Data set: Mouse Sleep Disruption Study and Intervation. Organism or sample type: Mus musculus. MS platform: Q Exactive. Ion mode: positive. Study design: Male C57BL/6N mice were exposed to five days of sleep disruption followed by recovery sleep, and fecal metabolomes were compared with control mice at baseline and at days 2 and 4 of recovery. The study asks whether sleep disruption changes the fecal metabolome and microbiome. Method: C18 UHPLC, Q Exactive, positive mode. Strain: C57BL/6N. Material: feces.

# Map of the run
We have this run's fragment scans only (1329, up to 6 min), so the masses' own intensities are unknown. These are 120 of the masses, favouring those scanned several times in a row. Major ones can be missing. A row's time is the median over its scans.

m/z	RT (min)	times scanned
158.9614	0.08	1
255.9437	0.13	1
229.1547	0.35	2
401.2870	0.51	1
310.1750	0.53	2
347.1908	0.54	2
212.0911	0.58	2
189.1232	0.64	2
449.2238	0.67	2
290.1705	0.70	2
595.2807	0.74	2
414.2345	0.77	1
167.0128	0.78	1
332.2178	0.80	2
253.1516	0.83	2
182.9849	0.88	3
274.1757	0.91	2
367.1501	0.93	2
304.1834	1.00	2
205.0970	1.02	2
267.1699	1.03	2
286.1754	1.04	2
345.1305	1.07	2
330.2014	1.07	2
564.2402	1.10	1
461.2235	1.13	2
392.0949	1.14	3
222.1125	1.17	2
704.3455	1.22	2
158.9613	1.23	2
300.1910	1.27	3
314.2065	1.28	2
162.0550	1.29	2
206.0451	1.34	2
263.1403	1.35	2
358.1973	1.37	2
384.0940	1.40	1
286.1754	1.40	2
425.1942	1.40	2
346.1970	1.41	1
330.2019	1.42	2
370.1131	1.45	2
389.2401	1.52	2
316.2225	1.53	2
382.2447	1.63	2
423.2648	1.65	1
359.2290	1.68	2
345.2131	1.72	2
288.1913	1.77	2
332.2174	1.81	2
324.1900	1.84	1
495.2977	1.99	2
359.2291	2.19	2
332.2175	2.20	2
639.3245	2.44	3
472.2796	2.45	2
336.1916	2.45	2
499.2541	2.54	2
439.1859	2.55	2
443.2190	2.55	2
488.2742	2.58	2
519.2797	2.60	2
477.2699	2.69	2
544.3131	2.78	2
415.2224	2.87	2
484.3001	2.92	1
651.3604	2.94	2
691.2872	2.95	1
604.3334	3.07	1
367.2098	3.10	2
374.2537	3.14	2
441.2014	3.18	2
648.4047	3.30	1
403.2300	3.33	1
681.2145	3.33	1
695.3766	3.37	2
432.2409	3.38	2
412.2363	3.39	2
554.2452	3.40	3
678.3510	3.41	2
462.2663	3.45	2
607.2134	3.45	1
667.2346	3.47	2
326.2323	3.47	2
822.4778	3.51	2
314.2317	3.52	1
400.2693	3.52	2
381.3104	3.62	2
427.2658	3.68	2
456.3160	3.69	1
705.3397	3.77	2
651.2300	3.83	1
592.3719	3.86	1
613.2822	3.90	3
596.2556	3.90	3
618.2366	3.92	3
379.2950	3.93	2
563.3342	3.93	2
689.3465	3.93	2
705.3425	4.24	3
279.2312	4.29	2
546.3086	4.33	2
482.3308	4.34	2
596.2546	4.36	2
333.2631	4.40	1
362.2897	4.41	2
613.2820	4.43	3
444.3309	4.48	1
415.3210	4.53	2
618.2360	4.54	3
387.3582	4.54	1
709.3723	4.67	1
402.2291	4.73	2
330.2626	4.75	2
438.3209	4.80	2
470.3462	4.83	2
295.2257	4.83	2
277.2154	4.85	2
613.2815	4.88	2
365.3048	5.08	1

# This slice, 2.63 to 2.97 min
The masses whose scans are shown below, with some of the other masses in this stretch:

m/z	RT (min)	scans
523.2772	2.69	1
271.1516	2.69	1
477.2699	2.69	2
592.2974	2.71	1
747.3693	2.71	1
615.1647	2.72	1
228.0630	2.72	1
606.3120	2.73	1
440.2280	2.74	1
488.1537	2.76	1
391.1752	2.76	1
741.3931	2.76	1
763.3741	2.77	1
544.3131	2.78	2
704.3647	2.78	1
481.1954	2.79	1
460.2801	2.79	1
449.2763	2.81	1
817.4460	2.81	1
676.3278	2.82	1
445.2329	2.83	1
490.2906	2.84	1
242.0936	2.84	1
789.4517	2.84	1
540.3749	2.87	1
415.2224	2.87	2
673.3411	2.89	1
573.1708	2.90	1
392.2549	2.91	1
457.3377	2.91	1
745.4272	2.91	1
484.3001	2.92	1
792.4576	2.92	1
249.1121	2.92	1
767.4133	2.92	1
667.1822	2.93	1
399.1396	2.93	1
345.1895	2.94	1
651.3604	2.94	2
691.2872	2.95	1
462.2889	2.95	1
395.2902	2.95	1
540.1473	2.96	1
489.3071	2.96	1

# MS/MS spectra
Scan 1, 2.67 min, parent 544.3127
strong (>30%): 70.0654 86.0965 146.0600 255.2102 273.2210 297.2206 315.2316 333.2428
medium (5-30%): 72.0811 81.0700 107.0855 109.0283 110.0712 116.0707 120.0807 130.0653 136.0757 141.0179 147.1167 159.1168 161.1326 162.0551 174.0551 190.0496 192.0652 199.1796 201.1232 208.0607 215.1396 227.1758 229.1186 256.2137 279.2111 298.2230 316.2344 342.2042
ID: Low-mass fragments fit 161.1326 C12H17+, 159.1168 C12H15+, 147.1167 C11H15+, 130.0653 C9H8N+, 120.0807 C8H10N+, 116.0707 C5H10NO2+, 107.0855 C8H11+, 86.0965 C5H12N+, 81.0700 C6H9+, 72.0811 C4H10N+, 70.0654 C4H8N+. Often a marker: 130.0653 (indole methylene), 120.0807 (phenylalanine immonium), 86.0965 (leucine or isoleucine immonium); isomers are possible. Formula: undetermined. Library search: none.

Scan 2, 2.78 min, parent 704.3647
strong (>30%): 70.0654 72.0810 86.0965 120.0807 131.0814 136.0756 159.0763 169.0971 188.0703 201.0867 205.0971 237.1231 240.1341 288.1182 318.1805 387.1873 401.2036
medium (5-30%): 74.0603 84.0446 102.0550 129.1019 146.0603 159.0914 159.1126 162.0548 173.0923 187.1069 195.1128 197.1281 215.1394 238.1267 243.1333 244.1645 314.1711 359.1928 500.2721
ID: C33H50N7O10+; most likely C33H49N7O10 as [M+H]+. No structure assigned. Estimated probability 0.79.
Fragment ions: 70.0654: C4H8N+; 72.0810: C4H10N+; 74.0603: C3H8NO+; 84.0446: C4H6NO+; 86.0965: C5H12N+; 102.0550: C4H8NO2+; 120.0807: C8H10N+; 129.1019: C6H13N2O+; 131.0814: C5H11N2O2+; 136.0756: C8H10NO+; 146.0603: C9H8NO+; 159.0763: C6H11N2O3+; 159.0914: C10H11N2+; 159.1126: C7H15N2O2+; 162.0548: C9H8NO2+; 169.0971: C8H13N2O2+; 173.0923: C7H13N2O3+; 187.1069: C8H15N2O3+; 188.0703: C11H10NO2+; 195.1128: C10H15N2O2+; 197.1281: C10H17N2O2+; 201.0867: C8H13N2O4+; 205.0971: C11H13N2O2+; 215.1394: C10H19N2O3+; 237.1231: C12H17N2O3+; 240.1341: C11H18N3O3+; 243.1333: C11H19N2O4+; 244.1645: C11H22N3O3+; 288.1182: C11H18N3O6+; 318.1805: C17H24N3O3+; 401.2036: C17H29N4O7+

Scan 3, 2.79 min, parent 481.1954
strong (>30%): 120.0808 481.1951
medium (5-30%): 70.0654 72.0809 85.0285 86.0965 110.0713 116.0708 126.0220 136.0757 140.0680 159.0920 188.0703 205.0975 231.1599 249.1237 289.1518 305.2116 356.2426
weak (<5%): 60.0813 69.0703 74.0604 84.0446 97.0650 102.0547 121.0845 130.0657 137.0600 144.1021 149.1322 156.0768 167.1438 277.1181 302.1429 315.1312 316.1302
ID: Low-mass fragments fit 167.1438 C11H19O+, 149.1322 C11H17+, 130.0657 C9H8N+, 120.0808 C8H10N+, 116.0708 C5H10NO2+, 102.0547 C4H8NO2+, 86.0965 C5H12N+, 85.0285 C4H5O2+, 84.0446 C4H6NO+, 74.0604 C3H8NO+, 72.0809 C4H10N+, 70.0654 C4H8N+, 69.0703 C5H9+, 60.0813 C3H10N+. Often a marker: 120.0808 (phenylalanine immonium), 86.0965 (leucine or isoleucine immonium), 85.0285 (the acylcarnitine marker); isomers are possible. Formula: undetermined. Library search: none.

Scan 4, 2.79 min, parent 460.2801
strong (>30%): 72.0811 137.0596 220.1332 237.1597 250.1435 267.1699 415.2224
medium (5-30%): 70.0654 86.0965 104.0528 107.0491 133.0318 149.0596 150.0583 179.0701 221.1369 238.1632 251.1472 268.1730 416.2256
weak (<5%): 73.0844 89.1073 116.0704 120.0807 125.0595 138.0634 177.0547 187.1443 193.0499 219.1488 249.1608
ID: Mass differences fit C2H7N to 415.2224. Low-mass fragments fit 86.0965 C5H12N+, 72.0811 C4H10N+, 70.0654 C4H8N+. Formula: undetermined. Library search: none.

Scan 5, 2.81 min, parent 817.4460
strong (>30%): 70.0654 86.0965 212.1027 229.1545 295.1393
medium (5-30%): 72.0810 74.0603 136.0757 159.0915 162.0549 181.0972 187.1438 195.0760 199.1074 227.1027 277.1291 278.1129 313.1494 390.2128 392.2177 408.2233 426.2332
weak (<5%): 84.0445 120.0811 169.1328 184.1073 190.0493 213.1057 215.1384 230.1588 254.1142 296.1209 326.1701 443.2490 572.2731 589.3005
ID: Ion formula probably C39H61N8O11+. Estimated probability 0.56.
Fragment ions: 70.0654: C4H8N+; 72.0810: C4H10N+; 74.0603: C3H8NO+; 86.0965: C5H12N+; 120.0811: C8H10N+; 136.0757: C8H10NO+; 159.0915: C10H11N2+; 162.0549: C9H8NO2+; 181.0972: C9H13N2O2+; 187.1438: C9H19N2O2+; 195.0760: C9H11N2O3+; 199.1074: C9H15N2O3+; 212.1027: C9H14N3O3+; 229.1545: C11H21N2O3+; 296.1209: C8H18N5O7+

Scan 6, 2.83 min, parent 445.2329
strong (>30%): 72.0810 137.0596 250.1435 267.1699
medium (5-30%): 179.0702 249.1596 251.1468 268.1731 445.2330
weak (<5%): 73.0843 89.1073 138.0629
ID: Tentatively JBIR-94, COc1cc(CCC(=O)NCCCCNC(=O)CCc2ccc(O)c(OC)c2)ccc1O (C24H32N2O6, [M+H]+). Estimated probability 0.70. Class: Phenols.
Fragment ions: 72.0810: C4H10N+; 137.0596: C8H9O2+; 179.0702: C10H11O3+; 249.1596: C14H21N2O2+; 250.1435: C14H20NO3+; 267.1699: C14H23N2O3+; 445.2330: C24H33N2O6+ precursor
Candidates for C24H32N2O6 [M+H]+, with the chance of each: 70% JBIR-94, COc1cc(CCC(=O)NCCCCNC(=O)CCc2ccc(O)c(OC)c2)ccc1O; 30% none of these

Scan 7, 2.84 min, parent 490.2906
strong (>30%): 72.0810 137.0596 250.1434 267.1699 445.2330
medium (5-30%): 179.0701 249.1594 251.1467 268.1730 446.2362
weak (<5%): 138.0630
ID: Ion formula probably C26H40N3O6+. Estimated probability 0.55.
Fragment ions: 72.0810: C4H10N+; 137.0596: C8H9O2+; 179.0701: C10H11O3+; 249.1594: C14H21N2O2+; 250.1434: C14H20NO3+; 267.1699: C14H23N2O3+; 445.2330: C24H33N2O6+ (C2H7N lost)

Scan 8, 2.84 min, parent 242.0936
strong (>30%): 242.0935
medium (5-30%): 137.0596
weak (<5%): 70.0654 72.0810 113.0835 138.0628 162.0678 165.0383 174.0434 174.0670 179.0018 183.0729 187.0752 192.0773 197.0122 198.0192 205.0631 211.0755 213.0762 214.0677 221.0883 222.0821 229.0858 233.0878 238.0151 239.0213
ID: Low-mass fragments fit 72.0810 C4H10N+, 70.0654 C4H8N+. Formula candidates: C13H12N3O2+ 0.16. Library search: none.

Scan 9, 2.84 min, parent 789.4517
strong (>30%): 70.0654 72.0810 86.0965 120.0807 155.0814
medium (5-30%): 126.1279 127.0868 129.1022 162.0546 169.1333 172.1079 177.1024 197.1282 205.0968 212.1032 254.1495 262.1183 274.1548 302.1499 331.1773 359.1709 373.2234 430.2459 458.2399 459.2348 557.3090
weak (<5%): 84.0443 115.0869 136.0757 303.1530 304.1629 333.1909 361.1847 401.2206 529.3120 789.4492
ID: Low-mass fragments fit 126.1279 C8H16N+, 120.0807 C8H10N+, 86.0965 C5H12N+, 72.0810 C4H10N+, 70.0654 C4H8N+. Often a marker: 120.0807 (phenylalanine immonium), 86.0965 (leucine or isoleucine immonium), 70.0654 (proline immonium); isomers are possible. Formula: undetermined. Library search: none.

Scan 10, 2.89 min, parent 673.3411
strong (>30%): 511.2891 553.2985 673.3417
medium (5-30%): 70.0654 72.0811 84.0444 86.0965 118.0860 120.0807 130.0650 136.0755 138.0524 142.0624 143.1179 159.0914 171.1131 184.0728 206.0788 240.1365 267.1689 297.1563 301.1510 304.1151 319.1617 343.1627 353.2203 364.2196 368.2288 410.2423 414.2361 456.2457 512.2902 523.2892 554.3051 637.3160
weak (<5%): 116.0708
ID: Ion formula probably C32H50N4NaO10+. Estimated probability 0.71.
Fragment ions: 70.0654: C4H8N+; 72.0811: C4H10N+; 84.0444: C4H6NO+; 86.0965: C5H12N+; 116.0708: C5H10NO2+; 118.0860: C5H12NO2+; 120.0807: C8H10N+; 130.0650: C9H8N+; 136.0755: C8H10NO+; 138.0524: C5H9NNaO2+; 142.0624: C8H9NNa+; 143.1179: C7H15N2O+; 159.0914: C10H11N2+; 171.1131: C8H15N2O2+; 206.0788: C9H13NNaO3+; 364.2196: C17H31N3NaO4+; 456.2457: C23H35N3NaO5+; 511.2891: C26H40N4NaO5+; 673.3417: C32H50N4NaO10+ precursor

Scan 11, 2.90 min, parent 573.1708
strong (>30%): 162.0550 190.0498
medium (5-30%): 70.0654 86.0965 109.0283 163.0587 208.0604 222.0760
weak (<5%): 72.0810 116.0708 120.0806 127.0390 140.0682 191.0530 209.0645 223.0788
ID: Low-mass fragments fit 86.0965 C5H12N+, 70.0654 C4H8N+. Formula: undetermined. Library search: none.

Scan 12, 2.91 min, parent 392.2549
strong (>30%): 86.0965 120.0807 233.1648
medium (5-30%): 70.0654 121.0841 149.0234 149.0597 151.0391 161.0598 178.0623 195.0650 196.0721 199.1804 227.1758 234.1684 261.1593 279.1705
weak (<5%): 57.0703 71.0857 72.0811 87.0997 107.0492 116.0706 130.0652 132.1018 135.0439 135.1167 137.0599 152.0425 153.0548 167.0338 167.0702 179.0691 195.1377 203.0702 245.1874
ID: C21H34N3O4+; most likely C21H33N3O4 as [M+H]+. No structure assigned. Estimated probability 0.96.
Fragment ions: 70.0654: C4H8N+; 86.0965: C5H12N+; 116.0706: C5H10NO2+; 120.0807: C8H10N+; 149.0234: C8H5O3+; 149.0597: C9H9O2+; 151.0391: C8H7O3+; 161.0598: C10H9O2+; 195.0650: C10H11O4+; 195.1377: C12H19O2+; 196.0721: C8H10N3O3+; 199.1804: C11H23N2O+; 227.1758: C12H23N2O2+; 233.1648: C14H21N2O+; 261.1593: C15H21N2O2+; 279.1705: C15H23N2O3+
Candidates for C21H33N3O4 [M+H]+, with the chance of each: 9% Ile-Phe-Ile, CCC(C)C(N)C(=O)NC(Cc1ccccc1)C(=O)NC(C(=O)O)C(C)CC; 7% Leu-Phe-Ile, CCC(C)C(NC(=O)C(Cc1ccccc1)NC(=O)C(N)CC(C)C)C(=O)O; 5% Leu-Phe-Leu, CC(C)CC(N)C(=O)NC(Cc1ccccc1)C(=O)NC(CC(C)C)C(=O)O; 3% Ile-Phe-Leu, CCC(C)C(N)C(=O)NC(Cc1ccccc1)C(=O)NC(CC(C)C)C(=O)O; 76% none of these

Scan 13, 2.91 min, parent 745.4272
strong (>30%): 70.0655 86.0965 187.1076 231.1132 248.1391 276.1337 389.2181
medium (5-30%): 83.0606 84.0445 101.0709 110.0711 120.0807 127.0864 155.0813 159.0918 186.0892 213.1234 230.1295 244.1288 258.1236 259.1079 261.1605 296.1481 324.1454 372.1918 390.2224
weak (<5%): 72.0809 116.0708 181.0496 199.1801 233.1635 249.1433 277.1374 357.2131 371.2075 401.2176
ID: Ion formula probably C36H57N8O9+. Estimated probability 0.69. Class: Polypeptides.
Fragment ions: 70.0655: C4H8N+; 72.0809: C4H10N+; 83.0606: C4H7N2+; 84.0445: C4H6NO+; 86.0965: C5H12N+; 101.0709: C4H9N2O+; 110.0711: C5H8N3+; 116.0708: C5H10NO2+; 120.0807: C8H10N+; 127.0864: C6H11N2O+; 155.0813: C7H11N2O2+; 159.0918: C10H11N2+; 187.1076: C8H15N2O3+; 213.1234: C10H17N2O3+; 230.1295: C13H16N3O+; 231.1132: C13H15N2O2+; 248.1391: C13H18N3O2+; 258.1236: C14H16N3O2+; 259.1079: C14H15N2O3+; 261.1605: C15H21N2O2+; 276.1337: C14H18N3O3+

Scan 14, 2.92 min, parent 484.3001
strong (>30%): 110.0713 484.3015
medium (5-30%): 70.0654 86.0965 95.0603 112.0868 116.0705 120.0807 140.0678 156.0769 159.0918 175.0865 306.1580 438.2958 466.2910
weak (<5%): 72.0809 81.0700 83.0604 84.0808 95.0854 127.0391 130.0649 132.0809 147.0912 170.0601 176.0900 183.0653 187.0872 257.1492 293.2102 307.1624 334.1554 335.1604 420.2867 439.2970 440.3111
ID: C24H42N3O7+; most likely C24H41N3O7 as [M+H]+. No structure assigned. Estimated probability 0.74. Class: Carboxylic acids and derivatives. A better scan would help confirm this.
Fragment ions: 70.0654: C4H8N+; 72.0809: C4H10N+; 83.0604: C4H7N2+; 84.0808: C5H10N+; 86.0965: C5H12N+; 95.0603: C5H7N2+; 110.0713: C5H8N3+; 112.0868: C5H10N3+; 116.0705: C5H10NO2+; 120.0807: C8H10N+; 132.0809: C9H10N+; 156.0769: C6H10N3O2+; 159.0918: C10H11N2+; 175.0865: C10H11N2O+; 187.0872: C11H11N2O+; 306.1580: C16H22N2O4+•; 420.2867: C23H38N3O4+ (CH2O2 + H2O lost); 438.2958: C23H40N3O5+ (CH2O2 lost); 466.2910: C24H40N3O6+ (H2O lost); 484.3015: C24H42N3O7+ precursor

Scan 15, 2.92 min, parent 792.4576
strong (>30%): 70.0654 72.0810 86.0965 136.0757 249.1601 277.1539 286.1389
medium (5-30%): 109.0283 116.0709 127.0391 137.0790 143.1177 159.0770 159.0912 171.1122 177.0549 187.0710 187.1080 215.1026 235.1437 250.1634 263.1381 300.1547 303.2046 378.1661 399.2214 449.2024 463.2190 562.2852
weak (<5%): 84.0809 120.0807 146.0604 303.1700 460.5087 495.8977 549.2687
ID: Low-mass fragments fit 159.0912 C10H11N2+, 116.0709 C5H10NO2+, 86.0965 C5H12N+, 72.0810 C4H10N+, 70.0654 C4H8N+. Often a marker: 86.0965 (leucine or isoleucine immonium), 70.0654 (proline immonium); isomers are possible. Formula: undetermined. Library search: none.

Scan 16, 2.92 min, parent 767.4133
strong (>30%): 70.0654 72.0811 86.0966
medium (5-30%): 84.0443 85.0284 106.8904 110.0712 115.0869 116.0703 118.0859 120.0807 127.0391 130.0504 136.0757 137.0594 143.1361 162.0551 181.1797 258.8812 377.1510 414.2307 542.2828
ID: Ion formula probably C43H55N6O7+. Estimated probability 0.63.
Fragment ions: 70.0654: C4H8N+; 72.0811: C4H10N+; 84.0443: C4H6NO+; 85.0284: C4H5O2+; 86.0966: C5H12N+; 110.0712: C5H8N3+; 115.0869: C5H11N2O+; 116.0703: C5H10NO2+; 118.0859: C5H12NO2+; 120.0807: C8H10N+; 127.0391: C6H7O3+; 130.0504: C5H8NO3+; 136.0757: C8H10NO+; 137.0594: C8H9O2+; 162.0551: C9H8NO2+; 414.2307: C25H28N5O+
Candidates for C43H54N6O7 [M+H]+, with the chance of each: 12% CC(C)CC(NC(=O)C(N)Cc1ccc(O)cc1)C(=O)NC(CC(C)C)C(=O)N1CCCC1C(=O)NCCCNc1cccc2c1C(=O)c1ccccc1C2=O; 88% none of these

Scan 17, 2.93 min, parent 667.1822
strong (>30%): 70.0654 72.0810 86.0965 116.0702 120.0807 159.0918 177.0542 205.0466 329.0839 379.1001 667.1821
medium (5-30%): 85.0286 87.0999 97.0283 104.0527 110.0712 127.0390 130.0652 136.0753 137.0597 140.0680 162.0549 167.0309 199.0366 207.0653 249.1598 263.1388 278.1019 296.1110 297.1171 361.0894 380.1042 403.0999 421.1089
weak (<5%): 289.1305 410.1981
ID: Low-mass fragments fit 130.0652 C9H8N+, 120.0807 C8H10N+, 116.0702 C5H10NO2+, 86.0965 C5H12N+, 85.0286 C4H5O2+, 72.0810 C4H10N+, 70.0654 C4H8N+. Often a marker: 120.0807 (phenylalanine immonium), 86.0965 (leucine or isoleucine immonium), 70.0654 (proline immonium); isomers are possible. Formula: undetermined. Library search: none.

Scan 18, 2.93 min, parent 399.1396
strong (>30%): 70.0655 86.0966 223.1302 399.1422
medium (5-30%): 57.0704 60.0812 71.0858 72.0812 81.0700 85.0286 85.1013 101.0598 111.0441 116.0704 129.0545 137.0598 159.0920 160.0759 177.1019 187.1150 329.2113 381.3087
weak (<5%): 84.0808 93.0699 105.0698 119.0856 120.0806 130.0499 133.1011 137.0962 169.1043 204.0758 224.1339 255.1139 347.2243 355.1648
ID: Low-mass fragments fit 133.1011 C10H13+, 130.0499 C5H8NO3+, 120.0806 C8H10N+, 119.0856 C9H11+, 116.0704 C5H10NO2+, 105.0698 C8H9+, 93.0699 C7H9+, 86.0966 C5H12N+, 85.1013 C6H13+, 85.0286 C4H5O2+, 84.0808 C5H10N+, 81.0700 C6H9+, 72.0812 C4H10N+, 71.0858 C5H11+, 70.0655 C4H8N+, 60.0812 C3H10N+, 57.0704 C4H9+. Often a marker: 86.0966 (leucine or isoleucine immonium), 85.0286 (the acylcarnitine marker), 70.0655 (proline immonium); isomers are possible. Formula candidates: C17H23N2O9+ 0.32. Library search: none.

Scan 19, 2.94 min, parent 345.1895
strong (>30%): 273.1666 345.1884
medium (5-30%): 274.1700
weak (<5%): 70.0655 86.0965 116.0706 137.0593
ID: C15H30NaO7+; most likely C15H30O7 as [M+Na]+. No structure assigned. A better scan would help confirm this. Estimated probability 0.80.
Fragment ions: 273.1666: C12H26NaO5+ (C3H4O2 lost); 345.1884: C15H30NaO7+ precursor
Candidates for C15H30O7 [M+Na]+, with the chance of each: 35% CCCCOCCOCCOCCOCCOCCC(=O)O; 6% CC(O)COC(C)COC(C)COC(C)COCCC(=O)O; 59% none of these

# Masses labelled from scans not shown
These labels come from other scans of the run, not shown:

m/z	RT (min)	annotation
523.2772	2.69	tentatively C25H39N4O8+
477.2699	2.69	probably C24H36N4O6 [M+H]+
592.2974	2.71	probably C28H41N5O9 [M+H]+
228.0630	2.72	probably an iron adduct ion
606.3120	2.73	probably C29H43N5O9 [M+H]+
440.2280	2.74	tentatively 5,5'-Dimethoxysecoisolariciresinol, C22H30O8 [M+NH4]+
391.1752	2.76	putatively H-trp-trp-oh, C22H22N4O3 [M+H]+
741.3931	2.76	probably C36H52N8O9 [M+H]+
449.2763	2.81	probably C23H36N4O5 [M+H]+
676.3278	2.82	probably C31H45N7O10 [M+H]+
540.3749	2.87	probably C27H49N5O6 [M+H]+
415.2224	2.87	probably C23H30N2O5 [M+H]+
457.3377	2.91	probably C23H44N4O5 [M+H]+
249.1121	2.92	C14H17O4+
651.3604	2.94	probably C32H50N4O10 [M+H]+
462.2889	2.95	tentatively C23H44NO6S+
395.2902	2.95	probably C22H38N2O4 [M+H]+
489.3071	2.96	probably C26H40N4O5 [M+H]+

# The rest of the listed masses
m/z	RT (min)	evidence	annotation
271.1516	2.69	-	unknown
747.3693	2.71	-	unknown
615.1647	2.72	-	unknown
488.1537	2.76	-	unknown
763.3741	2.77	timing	probably [M+Na]+ of the molecule that gives 741.3931 (C36H52N8O9)
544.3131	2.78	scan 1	unknown
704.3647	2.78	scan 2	probably C33H49N7O10 [M+H]+
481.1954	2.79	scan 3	unknown
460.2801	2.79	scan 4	unknown
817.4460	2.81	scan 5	tentatively C39H61N8O11+
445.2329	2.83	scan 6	tentatively JBIR-94, C24H32N2O6 [M+H]+
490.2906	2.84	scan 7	tentatively C26H40N3O6+
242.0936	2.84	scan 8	unknown
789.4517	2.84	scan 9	unknown
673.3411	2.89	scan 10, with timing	probably [M+Na]+ of the molecule that gives 651.3604 (C32H50N4O10)
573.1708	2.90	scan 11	unknown
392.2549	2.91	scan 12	probably C21H33N3O4 [M+H]+
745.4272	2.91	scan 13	tentatively C36H57N8O9+
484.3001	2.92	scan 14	probably C24H41N3O7 [M+H]+
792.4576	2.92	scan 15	unknown
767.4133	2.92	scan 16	tentatively C43H55N6O7+
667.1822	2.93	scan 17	unknown
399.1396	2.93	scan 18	unknown
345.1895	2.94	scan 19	probably C15H30O7 [M+Na]+
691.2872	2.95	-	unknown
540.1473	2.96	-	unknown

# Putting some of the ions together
- At 2.76 min, 2 masses probably come from one molecule, C36H52N8O9: 741.3931 [M+H]+ and 763.3741 [M+Na]+.
- At 2.94 min, 2 masses probably come from one molecule, C32H50N4O10: 651.3604 [M+H]+ and 673.3411 [M+Na]+.